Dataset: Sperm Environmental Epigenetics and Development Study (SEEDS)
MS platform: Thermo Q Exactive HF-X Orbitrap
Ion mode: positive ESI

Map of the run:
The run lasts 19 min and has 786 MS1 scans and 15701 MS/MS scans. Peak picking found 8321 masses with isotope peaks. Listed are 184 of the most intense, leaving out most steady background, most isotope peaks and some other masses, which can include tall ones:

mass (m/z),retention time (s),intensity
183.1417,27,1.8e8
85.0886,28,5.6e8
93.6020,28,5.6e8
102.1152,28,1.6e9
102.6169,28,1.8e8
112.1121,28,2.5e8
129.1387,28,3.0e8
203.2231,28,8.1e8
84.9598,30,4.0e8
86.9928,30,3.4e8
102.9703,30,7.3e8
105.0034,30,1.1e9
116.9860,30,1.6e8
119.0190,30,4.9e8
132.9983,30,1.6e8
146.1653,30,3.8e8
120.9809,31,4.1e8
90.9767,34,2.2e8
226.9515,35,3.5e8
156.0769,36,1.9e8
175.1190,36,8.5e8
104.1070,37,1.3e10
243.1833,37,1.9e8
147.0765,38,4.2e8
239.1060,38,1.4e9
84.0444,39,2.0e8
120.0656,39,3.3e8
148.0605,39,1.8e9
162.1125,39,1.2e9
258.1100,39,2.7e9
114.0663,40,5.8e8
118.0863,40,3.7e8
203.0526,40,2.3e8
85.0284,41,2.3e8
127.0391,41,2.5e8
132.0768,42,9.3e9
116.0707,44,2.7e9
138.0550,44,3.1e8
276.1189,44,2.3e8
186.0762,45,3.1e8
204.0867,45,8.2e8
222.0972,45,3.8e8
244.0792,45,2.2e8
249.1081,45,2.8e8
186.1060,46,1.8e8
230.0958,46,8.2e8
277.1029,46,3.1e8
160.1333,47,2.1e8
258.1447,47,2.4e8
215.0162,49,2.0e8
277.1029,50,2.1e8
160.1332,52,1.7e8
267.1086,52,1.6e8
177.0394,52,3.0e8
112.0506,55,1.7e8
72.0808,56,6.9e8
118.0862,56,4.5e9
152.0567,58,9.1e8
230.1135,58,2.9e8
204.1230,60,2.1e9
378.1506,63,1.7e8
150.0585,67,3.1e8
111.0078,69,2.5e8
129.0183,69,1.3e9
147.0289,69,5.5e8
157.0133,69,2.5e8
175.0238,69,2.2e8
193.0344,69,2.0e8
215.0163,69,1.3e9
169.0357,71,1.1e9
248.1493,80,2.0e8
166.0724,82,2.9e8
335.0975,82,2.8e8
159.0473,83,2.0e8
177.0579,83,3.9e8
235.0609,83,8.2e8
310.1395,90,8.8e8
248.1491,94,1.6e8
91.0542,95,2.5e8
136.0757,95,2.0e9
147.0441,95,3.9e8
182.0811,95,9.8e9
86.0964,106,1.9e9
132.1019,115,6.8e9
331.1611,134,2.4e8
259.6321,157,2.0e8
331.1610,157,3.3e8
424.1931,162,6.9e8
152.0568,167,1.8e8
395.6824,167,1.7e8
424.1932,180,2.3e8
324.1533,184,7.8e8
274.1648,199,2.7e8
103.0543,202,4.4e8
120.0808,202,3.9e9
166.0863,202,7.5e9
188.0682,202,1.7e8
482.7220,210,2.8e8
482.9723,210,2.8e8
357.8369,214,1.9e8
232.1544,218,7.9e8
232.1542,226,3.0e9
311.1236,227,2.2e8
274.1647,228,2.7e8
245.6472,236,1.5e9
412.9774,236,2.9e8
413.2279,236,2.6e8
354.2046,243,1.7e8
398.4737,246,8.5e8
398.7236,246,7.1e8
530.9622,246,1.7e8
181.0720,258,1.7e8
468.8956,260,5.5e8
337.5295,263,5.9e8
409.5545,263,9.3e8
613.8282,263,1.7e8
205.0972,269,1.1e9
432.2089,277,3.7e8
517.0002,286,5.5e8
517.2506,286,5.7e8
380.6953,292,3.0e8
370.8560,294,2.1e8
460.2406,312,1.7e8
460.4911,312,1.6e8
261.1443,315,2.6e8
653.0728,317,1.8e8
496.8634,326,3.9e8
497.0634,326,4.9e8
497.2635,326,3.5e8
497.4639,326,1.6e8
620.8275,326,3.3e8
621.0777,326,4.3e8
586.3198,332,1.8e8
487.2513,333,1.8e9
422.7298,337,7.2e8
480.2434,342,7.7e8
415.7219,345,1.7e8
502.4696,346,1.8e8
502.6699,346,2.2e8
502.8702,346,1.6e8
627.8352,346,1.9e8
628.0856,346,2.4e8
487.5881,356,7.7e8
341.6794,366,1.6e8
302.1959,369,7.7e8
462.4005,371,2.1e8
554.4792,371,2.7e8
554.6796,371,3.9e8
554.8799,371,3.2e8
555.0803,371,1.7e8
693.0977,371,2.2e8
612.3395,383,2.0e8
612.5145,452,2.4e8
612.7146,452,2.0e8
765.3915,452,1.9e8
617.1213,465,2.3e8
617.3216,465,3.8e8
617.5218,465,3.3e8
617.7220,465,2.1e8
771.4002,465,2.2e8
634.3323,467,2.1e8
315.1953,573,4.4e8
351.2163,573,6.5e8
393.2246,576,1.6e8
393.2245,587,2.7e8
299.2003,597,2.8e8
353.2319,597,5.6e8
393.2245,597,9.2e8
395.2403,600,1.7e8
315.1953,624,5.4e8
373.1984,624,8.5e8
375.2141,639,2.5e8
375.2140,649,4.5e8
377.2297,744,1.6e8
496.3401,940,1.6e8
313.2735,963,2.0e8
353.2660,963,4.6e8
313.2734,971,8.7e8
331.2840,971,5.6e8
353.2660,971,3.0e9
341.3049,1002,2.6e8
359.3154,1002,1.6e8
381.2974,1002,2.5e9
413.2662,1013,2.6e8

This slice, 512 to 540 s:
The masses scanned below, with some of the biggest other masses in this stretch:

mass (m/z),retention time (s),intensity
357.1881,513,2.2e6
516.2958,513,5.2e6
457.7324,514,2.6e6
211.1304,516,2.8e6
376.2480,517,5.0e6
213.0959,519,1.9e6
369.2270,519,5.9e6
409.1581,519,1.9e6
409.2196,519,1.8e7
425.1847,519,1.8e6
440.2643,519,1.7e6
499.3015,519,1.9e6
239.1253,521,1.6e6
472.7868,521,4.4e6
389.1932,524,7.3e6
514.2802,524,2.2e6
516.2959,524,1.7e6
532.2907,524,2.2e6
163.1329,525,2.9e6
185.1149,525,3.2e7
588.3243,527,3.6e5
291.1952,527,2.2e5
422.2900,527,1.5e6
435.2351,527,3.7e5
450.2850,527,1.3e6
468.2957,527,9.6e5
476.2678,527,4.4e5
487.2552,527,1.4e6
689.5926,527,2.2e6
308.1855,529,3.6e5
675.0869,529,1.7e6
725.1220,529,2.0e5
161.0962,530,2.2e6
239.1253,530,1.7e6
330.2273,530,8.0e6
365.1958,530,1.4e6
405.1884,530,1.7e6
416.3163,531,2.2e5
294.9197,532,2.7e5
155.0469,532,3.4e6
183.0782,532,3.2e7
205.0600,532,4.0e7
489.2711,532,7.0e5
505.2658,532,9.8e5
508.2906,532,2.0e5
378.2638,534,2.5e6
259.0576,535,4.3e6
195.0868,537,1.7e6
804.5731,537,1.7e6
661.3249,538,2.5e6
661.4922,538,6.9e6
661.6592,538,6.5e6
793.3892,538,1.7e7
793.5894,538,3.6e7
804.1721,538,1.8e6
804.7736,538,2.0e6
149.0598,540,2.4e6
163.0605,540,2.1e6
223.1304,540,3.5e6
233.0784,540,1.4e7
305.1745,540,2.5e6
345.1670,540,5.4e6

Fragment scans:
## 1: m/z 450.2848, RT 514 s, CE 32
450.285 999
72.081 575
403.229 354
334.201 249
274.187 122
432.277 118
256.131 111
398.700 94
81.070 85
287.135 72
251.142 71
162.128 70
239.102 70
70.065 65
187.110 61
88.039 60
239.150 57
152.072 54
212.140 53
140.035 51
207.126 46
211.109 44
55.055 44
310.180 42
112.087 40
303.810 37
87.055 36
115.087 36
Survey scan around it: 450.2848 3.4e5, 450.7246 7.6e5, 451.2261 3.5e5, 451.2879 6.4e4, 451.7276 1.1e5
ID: Tentative composition C25H40NO6+. A better scan would help confirm this. Estimated probability 0.82. The spectrum may be mixed.
Fragment ions:
- 55.055 C4H7+
- 70.065 C4H8N+
- 72.081 C4H10N+
- 81.070 C6H9+
- 88.039 C3H6NO2+
- 140.035 C6H6NO3+
- 152.072 C8H10NO2+
- 162.128 C11H16N+
- 256.131 C13H20O5+•
- 334.201 C19H28NO4+ loss of C6H12O2
- 450.285 C25H40NO6+ precursor

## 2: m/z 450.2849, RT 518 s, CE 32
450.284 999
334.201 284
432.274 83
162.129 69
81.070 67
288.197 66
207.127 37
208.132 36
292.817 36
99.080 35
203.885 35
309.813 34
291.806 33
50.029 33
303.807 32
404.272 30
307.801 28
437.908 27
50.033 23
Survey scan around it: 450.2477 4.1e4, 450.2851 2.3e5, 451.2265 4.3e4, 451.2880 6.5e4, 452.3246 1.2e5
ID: Ion formula C25H40NO6+; adduct and structure open. A better scan would help confirm this. Estimated probability 0.96.
Fragment ions:
- 81.070 C6H9+
- 99.080 C6H11O+
- 162.129 C11H16N+
- 334.201 C19H28NO4+ loss of C6H12O2
- 432.274 C25H38NO5+ loss of H2O
- 450.284 C25H40NO6+ precursor

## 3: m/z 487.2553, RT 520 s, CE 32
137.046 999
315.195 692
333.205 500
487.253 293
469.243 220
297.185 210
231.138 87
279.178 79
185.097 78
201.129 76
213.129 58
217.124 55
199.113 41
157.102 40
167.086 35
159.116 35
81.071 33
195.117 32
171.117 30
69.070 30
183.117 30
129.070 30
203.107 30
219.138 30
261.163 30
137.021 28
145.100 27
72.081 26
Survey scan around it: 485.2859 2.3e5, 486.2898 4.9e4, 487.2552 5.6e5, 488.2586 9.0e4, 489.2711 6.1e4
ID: C25H35N4O6+; most likely C25H34N4O6 as [M+H]+. No structure assigned. A better scan would help confirm this. Estimated probability 0.75.
Fragment ions:
- 137.046 C5H5N4O+
- 199.113 C14H15O+
- 231.138 C15H19O2+
- 297.185 C20H25O2+ loss of C5H10N4O4
- 315.195 C20H27O3+ loss of C5H8N4O3
- 333.205 C20H29O4+ loss of C5H6N4O2
- 487.253 C25H35N4O6+ precursor

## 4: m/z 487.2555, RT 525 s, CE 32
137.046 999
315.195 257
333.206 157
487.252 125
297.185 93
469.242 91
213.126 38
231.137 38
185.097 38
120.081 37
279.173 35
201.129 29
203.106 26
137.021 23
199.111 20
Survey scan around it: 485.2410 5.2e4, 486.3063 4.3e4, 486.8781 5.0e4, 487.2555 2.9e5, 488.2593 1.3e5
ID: C25H35N4O6+; most likely C25H34N4O6 as [M+H]+. No structure assigned. Estimated probability 0.78.
Fragment ions:
- 137.046 C5H5N4O+
- 297.185 C20H25O2+ loss of C5H10N4O4
- 333.206 C20H29O4+ loss of C5H6N4O2
- 487.252 C25H35N4O6+ precursor

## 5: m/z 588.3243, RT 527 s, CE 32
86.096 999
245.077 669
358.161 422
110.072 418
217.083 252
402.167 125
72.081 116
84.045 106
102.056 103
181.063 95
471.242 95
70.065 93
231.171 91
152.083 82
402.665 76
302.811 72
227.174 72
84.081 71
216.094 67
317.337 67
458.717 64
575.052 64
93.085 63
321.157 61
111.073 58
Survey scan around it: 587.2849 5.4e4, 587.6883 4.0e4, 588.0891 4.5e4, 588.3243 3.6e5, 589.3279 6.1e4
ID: C26H46N5O10+; most likely C26H45N5O10 as [M+H]+. No structure assigned. Estimated probability 0.97.
Fragment ions:
- 70.065 C4H8N+
- 72.081 C4H10N+
- 84.045 C4H6NO+
- 84.081 C5H10N+
- 86.096 C5H12N+
- 102.056 C4H8NO2+
- 110.072 C5H8N3+
- 217.083 C8H13N2O5+
- 231.171 C11H23N2O3+
- 245.077 C9H13N2O6+
- 358.161 C15H24N3O7+

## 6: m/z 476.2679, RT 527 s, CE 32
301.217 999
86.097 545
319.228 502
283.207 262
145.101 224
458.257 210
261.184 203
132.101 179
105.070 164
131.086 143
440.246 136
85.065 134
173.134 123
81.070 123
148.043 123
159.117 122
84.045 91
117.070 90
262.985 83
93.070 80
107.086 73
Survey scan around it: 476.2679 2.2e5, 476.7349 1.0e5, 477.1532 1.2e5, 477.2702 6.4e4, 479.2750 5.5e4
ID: Tentative composition C23H42NO7S+. This ion alone may not settle the call. Estimated probability 0.77.
Fragment ions:
- 81.070 C6H9+
- 84.045 C4H6NO+
- 85.065 C5H9O+
- 86.097 C5H12N+
- 93.070 C7H9+
- 105.070 C8H9+
- 107.086 C8H11+
- 117.070 C9H9+
- 131.086 C10H11+
- 132.101 C6H14NO2+
- 145.101 C11H13+
- 148.043 C5H10NO2S+
- 159.117 C12H15+
- 301.217 C20H29O2+
- 319.228 C20H31O3+
- 440.246 C23H38NO5S+ loss of 2 H2O
- 458.257 C23H40NO6S+ loss of H2O

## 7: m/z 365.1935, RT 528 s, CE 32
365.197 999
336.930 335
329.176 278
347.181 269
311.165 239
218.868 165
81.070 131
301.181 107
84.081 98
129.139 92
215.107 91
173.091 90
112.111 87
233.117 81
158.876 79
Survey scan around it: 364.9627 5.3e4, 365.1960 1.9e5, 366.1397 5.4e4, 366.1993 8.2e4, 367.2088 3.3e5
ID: Low-mass fragments fit 129.139 C7H17N2+, 84.081 C5H10N+, 81.070 C6H9+.

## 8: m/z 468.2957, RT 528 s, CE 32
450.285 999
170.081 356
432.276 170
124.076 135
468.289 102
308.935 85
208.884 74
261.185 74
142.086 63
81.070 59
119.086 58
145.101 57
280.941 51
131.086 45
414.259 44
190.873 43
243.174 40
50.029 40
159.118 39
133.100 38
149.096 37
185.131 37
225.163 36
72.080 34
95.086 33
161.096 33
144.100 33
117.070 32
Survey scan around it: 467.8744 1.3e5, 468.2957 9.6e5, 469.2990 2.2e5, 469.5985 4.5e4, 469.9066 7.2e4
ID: Ion formula C25H42NO7+; adduct and structure open. Estimated probability 0.97.
Fragment ions:
- 81.070 C6H9+
- 119.086 C9H11+
- 124.076 C7H10NO+
- 131.086 C10H11+
- 142.086 C7H12NO2+
- 145.101 C11H13+
- 170.081 C8H12NO3+
- 243.174 C17H23O+
- 261.185 C17H25O2+
- 432.276 C25H38NO5+ loss of 2 H2O
- 450.285 C25H40NO6+ loss of H2O

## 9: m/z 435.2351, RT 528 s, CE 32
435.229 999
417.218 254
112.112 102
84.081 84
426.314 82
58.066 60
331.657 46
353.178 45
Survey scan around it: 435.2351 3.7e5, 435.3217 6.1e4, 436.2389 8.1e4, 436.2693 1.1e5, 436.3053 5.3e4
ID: Low-mass fragments fit 112.112 C7H14N+, 84.081 C5H10N+, 58.066 C3H8N+.

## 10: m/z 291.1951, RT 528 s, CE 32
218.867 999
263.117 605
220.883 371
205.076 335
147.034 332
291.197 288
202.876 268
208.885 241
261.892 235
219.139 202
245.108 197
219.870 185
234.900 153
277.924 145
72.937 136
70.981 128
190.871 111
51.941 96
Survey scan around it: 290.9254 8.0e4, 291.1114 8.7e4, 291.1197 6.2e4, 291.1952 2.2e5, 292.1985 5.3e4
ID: Reads as inorganic or metal-containing ion. Estimated probability 0.80. The spectrum may be mixed.

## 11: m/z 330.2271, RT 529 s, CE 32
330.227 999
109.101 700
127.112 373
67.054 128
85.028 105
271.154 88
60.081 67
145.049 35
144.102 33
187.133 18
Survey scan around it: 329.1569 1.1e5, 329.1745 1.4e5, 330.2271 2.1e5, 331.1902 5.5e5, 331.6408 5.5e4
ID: Ion formula C17H32NO5+; adduct and structure open. Estimated probability 1.00.
Fragment ions:
- 60.081 C3H10N+
- 67.054 C5H7+
- 85.028 C4H5O2+
- 109.101 C8H13+
- 127.112 C8H15O+
- 144.102 C7H14NO2+ loss of C10H18O3
- 145.049 C6H9O4+ loss of C11H23NO
- 271.154 C14H23O5+ loss of C3H9N
- 330.227 C17H32NO5+ precursor

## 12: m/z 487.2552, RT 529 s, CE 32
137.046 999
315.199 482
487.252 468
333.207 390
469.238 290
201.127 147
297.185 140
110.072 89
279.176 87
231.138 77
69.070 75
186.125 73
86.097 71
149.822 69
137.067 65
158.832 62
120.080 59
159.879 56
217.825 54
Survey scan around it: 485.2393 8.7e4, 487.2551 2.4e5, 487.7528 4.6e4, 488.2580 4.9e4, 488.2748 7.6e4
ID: C25H35N4O6+; most likely C25H34N4O6 as [M+H]+. No structure assigned. A better scan would help confirm this. Estimated probability 0.75.
Fragment ions:
- 69.070 C5H9+
- 86.097 C5H12N+
- 110.072 C5H8N3+
- 137.046 C5H5N4O+
- 201.127 C14H17O+
- 231.138 C15H19O2+
- 279.176 C20H23O+
- 297.185 C20H25O2+ loss of C5H10N4O4
- 315.199 C23H25N+•
- 487.252 C25H35N4O6+ precursor

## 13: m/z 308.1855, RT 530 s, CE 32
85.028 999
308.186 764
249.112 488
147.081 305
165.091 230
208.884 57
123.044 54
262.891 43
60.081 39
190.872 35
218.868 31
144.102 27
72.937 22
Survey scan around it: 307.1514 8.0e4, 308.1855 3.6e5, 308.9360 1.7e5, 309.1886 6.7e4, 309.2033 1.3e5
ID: Ion formula C17H26NO4+; adduct and structure open. Estimated probability 1.00.
Fragment ions:
- 85.028 C4H5O2+
- 123.044 C7H7O2+ loss of C10H19NO2
- 147.081 C10H11O+ loss of C7H15NO3
- 165.091 C10H13O2+ loss of C7H13NO2
- 249.112 C14H17O4+ loss of C3H9N
- 308.186 C17H26NO4+ precursor

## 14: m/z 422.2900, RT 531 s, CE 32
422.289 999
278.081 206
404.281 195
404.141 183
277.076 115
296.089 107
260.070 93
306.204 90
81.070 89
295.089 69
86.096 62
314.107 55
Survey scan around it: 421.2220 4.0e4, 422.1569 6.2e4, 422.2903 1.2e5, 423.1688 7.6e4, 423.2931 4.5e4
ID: Tentative composition C24H40NO5+. A better scan would help confirm this.

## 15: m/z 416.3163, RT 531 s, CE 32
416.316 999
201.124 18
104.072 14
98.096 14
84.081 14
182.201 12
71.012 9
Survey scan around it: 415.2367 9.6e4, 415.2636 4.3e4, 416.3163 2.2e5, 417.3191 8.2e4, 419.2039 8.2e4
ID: Tentative composition C26H42NO3+. Estimated probability 0.65.
Candidates for C26H41NO3 [M+H]+, with the chance of each:
- 0.20 CC(=O)OC1CCC2(C)C(CCC3C4CC(N5CCCCC5)C(=O)C4(C)CCC32)C1
- 0.80 not listed
Fragment ions:
- 71.012 C3H3O2+
- 84.081 C5H10N+
- 98.096 C6H12N+
- 104.072 C4H10NO2+
- 416.316 C26H42NO3+ precursor

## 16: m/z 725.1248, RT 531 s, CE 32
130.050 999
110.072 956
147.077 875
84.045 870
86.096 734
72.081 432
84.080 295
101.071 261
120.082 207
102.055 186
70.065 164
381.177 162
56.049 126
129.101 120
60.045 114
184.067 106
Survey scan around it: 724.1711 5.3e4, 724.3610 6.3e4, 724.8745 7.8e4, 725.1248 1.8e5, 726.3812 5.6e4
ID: Low-mass fragments fit 130.050 C5H8NO3+, 110.072 C5H8N3+, 102.055 C4H8NO2+, 101.071 C4H9N2O+, 86.096 C5H12N+, 84.080 C5H10N+, 84.045 C4H6NO+, 72.081 C4H10N+, 70.065 C4H8N+, 60.045 C2H6NO+, 56.049 C3H6N+.

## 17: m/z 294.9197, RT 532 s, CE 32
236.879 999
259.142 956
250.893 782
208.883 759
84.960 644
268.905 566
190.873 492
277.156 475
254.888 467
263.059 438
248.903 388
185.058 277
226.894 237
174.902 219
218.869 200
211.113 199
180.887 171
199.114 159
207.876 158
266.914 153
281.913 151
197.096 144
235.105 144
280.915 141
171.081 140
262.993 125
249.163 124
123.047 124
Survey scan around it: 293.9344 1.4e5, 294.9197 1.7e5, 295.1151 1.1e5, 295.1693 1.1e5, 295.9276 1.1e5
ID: Reads as inorganic or metal-containing ion. Estimated probability 0.80. The spectrum may be mixed.

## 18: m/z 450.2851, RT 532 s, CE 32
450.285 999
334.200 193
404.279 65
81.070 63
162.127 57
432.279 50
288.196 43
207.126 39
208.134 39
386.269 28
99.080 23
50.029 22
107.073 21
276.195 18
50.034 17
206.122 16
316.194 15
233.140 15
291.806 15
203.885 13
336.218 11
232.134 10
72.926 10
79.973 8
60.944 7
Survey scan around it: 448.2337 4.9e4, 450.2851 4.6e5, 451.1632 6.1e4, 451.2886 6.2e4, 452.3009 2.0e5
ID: Appears at about the same time as scan 8, which has this ion among its fragments, so it may be a piece formed before the scan. Going by this scan only: Tentative composition C25H40NO6+. Estimated probability 0.83.
Fragment ions:
- 81.070 C6H9+
- 99.080 C6H11O+
- 107.073 C7H9N+•
- 162.127 C11H16N+
- 207.126 C12H17NO2+•
- 208.134 C12H18NO2+
- 276.195 C17H26NO2+ loss of C8H14O4
- 288.196 C18H26NO2+ loss of C7H14O4
- 334.200 C19H28NO4+ loss of C6H12O2
- 336.218 C19H30NO4+ loss of C6H10O2
- 386.269 C24H36NO3+ loss of CH2O2 + H2O
- 404.279 C24H38NO4+ loss of CH2O2
- 450.285 C25H40NO6+ precursor

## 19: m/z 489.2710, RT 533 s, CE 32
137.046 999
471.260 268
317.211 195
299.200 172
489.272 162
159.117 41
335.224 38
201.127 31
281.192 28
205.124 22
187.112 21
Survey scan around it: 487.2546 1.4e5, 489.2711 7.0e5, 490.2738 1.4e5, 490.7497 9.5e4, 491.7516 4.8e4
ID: Tentative composition C25H37N4O6+. Estimated probability 0.69.
Fragment ions:
- 137.046 C5H5N4O+
- 159.117 C12H15+
- 299.200 C20H27O2+ loss of C5H10N4O4
- 317.211 C20H29O3+ loss of C5H8N4O3
- 471.260 C25H35N4O5+ loss of H2O
- 489.272 C25H37N4O6+ precursor

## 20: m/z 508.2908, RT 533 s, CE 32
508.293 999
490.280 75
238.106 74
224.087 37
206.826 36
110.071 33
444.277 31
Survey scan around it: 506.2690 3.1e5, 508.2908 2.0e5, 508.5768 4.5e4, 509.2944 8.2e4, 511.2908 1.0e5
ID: Tentative composition C27H42NO8+. A better scan would help confirm this.

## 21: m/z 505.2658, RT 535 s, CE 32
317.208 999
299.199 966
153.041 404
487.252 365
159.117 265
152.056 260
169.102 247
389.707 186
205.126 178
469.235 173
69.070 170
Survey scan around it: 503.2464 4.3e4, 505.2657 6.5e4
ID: Low-mass fragments fit 169.102 C13H13+, 159.117 C12H15+, 69.070 C5H9+.

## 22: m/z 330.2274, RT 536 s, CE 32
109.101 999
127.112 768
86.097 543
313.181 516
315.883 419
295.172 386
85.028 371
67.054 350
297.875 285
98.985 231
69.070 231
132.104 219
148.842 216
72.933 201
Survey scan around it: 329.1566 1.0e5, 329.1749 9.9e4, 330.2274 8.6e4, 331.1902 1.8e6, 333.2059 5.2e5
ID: Ranked ion formulas (unconfirmed): C17H32NO5+ 0.47. Low-mass fragments fit 127.112 C8H15O+, 109.101 C8H13+, 86.097 C5H12N+, 69.070 C5H9+, 67.054 C5H7+.

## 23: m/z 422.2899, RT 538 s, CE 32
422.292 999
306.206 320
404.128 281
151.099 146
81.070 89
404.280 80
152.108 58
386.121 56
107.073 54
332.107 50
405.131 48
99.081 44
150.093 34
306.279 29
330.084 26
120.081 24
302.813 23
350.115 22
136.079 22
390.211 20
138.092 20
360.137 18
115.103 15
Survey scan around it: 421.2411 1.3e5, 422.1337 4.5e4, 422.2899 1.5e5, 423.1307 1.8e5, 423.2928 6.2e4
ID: Tentative composition C24H40NO5+. A better scan would help confirm this. Estimated probability 0.83.
Fragment ions:
- 81.070 C6H9+
- 99.081 C6H11O+
- 107.073 C7H9N+•
- 120.081 C8H10N+
- 138.092 C8H12NO+
- 151.099 C9H13NO+•
- 152.108 C9H14NO+
- 306.206 C18H28NO3+ loss of C6H12O2
- 306.279 C20H36NO+ loss of C4H4O4
- 404.280 C24H38NO4+ loss of H2O
- 422.292 C24H40NO5+ precursor

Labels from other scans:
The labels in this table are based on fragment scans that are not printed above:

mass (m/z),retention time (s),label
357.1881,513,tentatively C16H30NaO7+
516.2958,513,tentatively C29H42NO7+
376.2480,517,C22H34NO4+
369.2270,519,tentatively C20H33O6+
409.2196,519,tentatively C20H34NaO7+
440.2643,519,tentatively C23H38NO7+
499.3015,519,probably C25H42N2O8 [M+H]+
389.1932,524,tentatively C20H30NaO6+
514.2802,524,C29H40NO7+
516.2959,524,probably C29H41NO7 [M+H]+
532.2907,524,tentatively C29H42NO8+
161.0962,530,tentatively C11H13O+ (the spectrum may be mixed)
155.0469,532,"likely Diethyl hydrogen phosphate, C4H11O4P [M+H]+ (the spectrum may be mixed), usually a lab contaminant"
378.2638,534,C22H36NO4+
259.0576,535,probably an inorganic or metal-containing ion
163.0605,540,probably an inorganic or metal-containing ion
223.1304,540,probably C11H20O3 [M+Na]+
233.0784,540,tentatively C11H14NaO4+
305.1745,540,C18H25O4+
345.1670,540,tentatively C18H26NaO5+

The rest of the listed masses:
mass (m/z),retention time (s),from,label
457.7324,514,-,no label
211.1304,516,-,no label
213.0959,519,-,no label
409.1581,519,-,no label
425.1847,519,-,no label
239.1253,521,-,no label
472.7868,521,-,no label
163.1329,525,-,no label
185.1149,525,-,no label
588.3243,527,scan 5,probably C26H45N5O10 [M+H]+
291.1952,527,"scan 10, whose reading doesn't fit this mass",no label
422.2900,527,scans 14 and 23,tentatively C24H40NO5+
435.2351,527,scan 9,no label
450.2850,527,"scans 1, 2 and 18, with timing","C25H40NO6+, probably an in-source fragment of the molecule that gives 468.2957 (C25H42NO7+)"
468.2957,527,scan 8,C25H42NO7+
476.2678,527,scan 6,tentatively C23H42NO7S+
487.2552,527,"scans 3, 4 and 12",probably C25H34N4O6 [M+H]+
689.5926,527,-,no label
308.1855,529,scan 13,C17H26NO4+
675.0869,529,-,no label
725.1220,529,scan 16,no label
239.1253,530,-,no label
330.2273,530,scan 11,C17H32NO5+
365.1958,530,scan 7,no label
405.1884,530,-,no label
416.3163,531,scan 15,tentatively C26H42NO3+
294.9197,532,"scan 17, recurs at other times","probably an inorganic or metal-containing ion (perhaps background, or a peak's tail)"
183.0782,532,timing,probably [M+Na]+ of the molecule that gives 161.0962 (tentatively C11H12O)
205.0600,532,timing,probably [M+2Na-H]+ of the molecule that gives 161.0962 (tentatively C11H12O)
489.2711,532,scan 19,tentatively C25H37N4O6+
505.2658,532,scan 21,no label
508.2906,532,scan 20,tentatively C27H42NO8+
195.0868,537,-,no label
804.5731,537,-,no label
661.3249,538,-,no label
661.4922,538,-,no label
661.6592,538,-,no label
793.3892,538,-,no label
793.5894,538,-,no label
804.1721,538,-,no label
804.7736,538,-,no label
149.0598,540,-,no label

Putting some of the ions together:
- At 530 s, 3 masses probably come from one molecule, C11H12O: 161.0962 [M+H]+, 183.0782 [M+Na]+ and 205.0600 [M+2Na-H]+.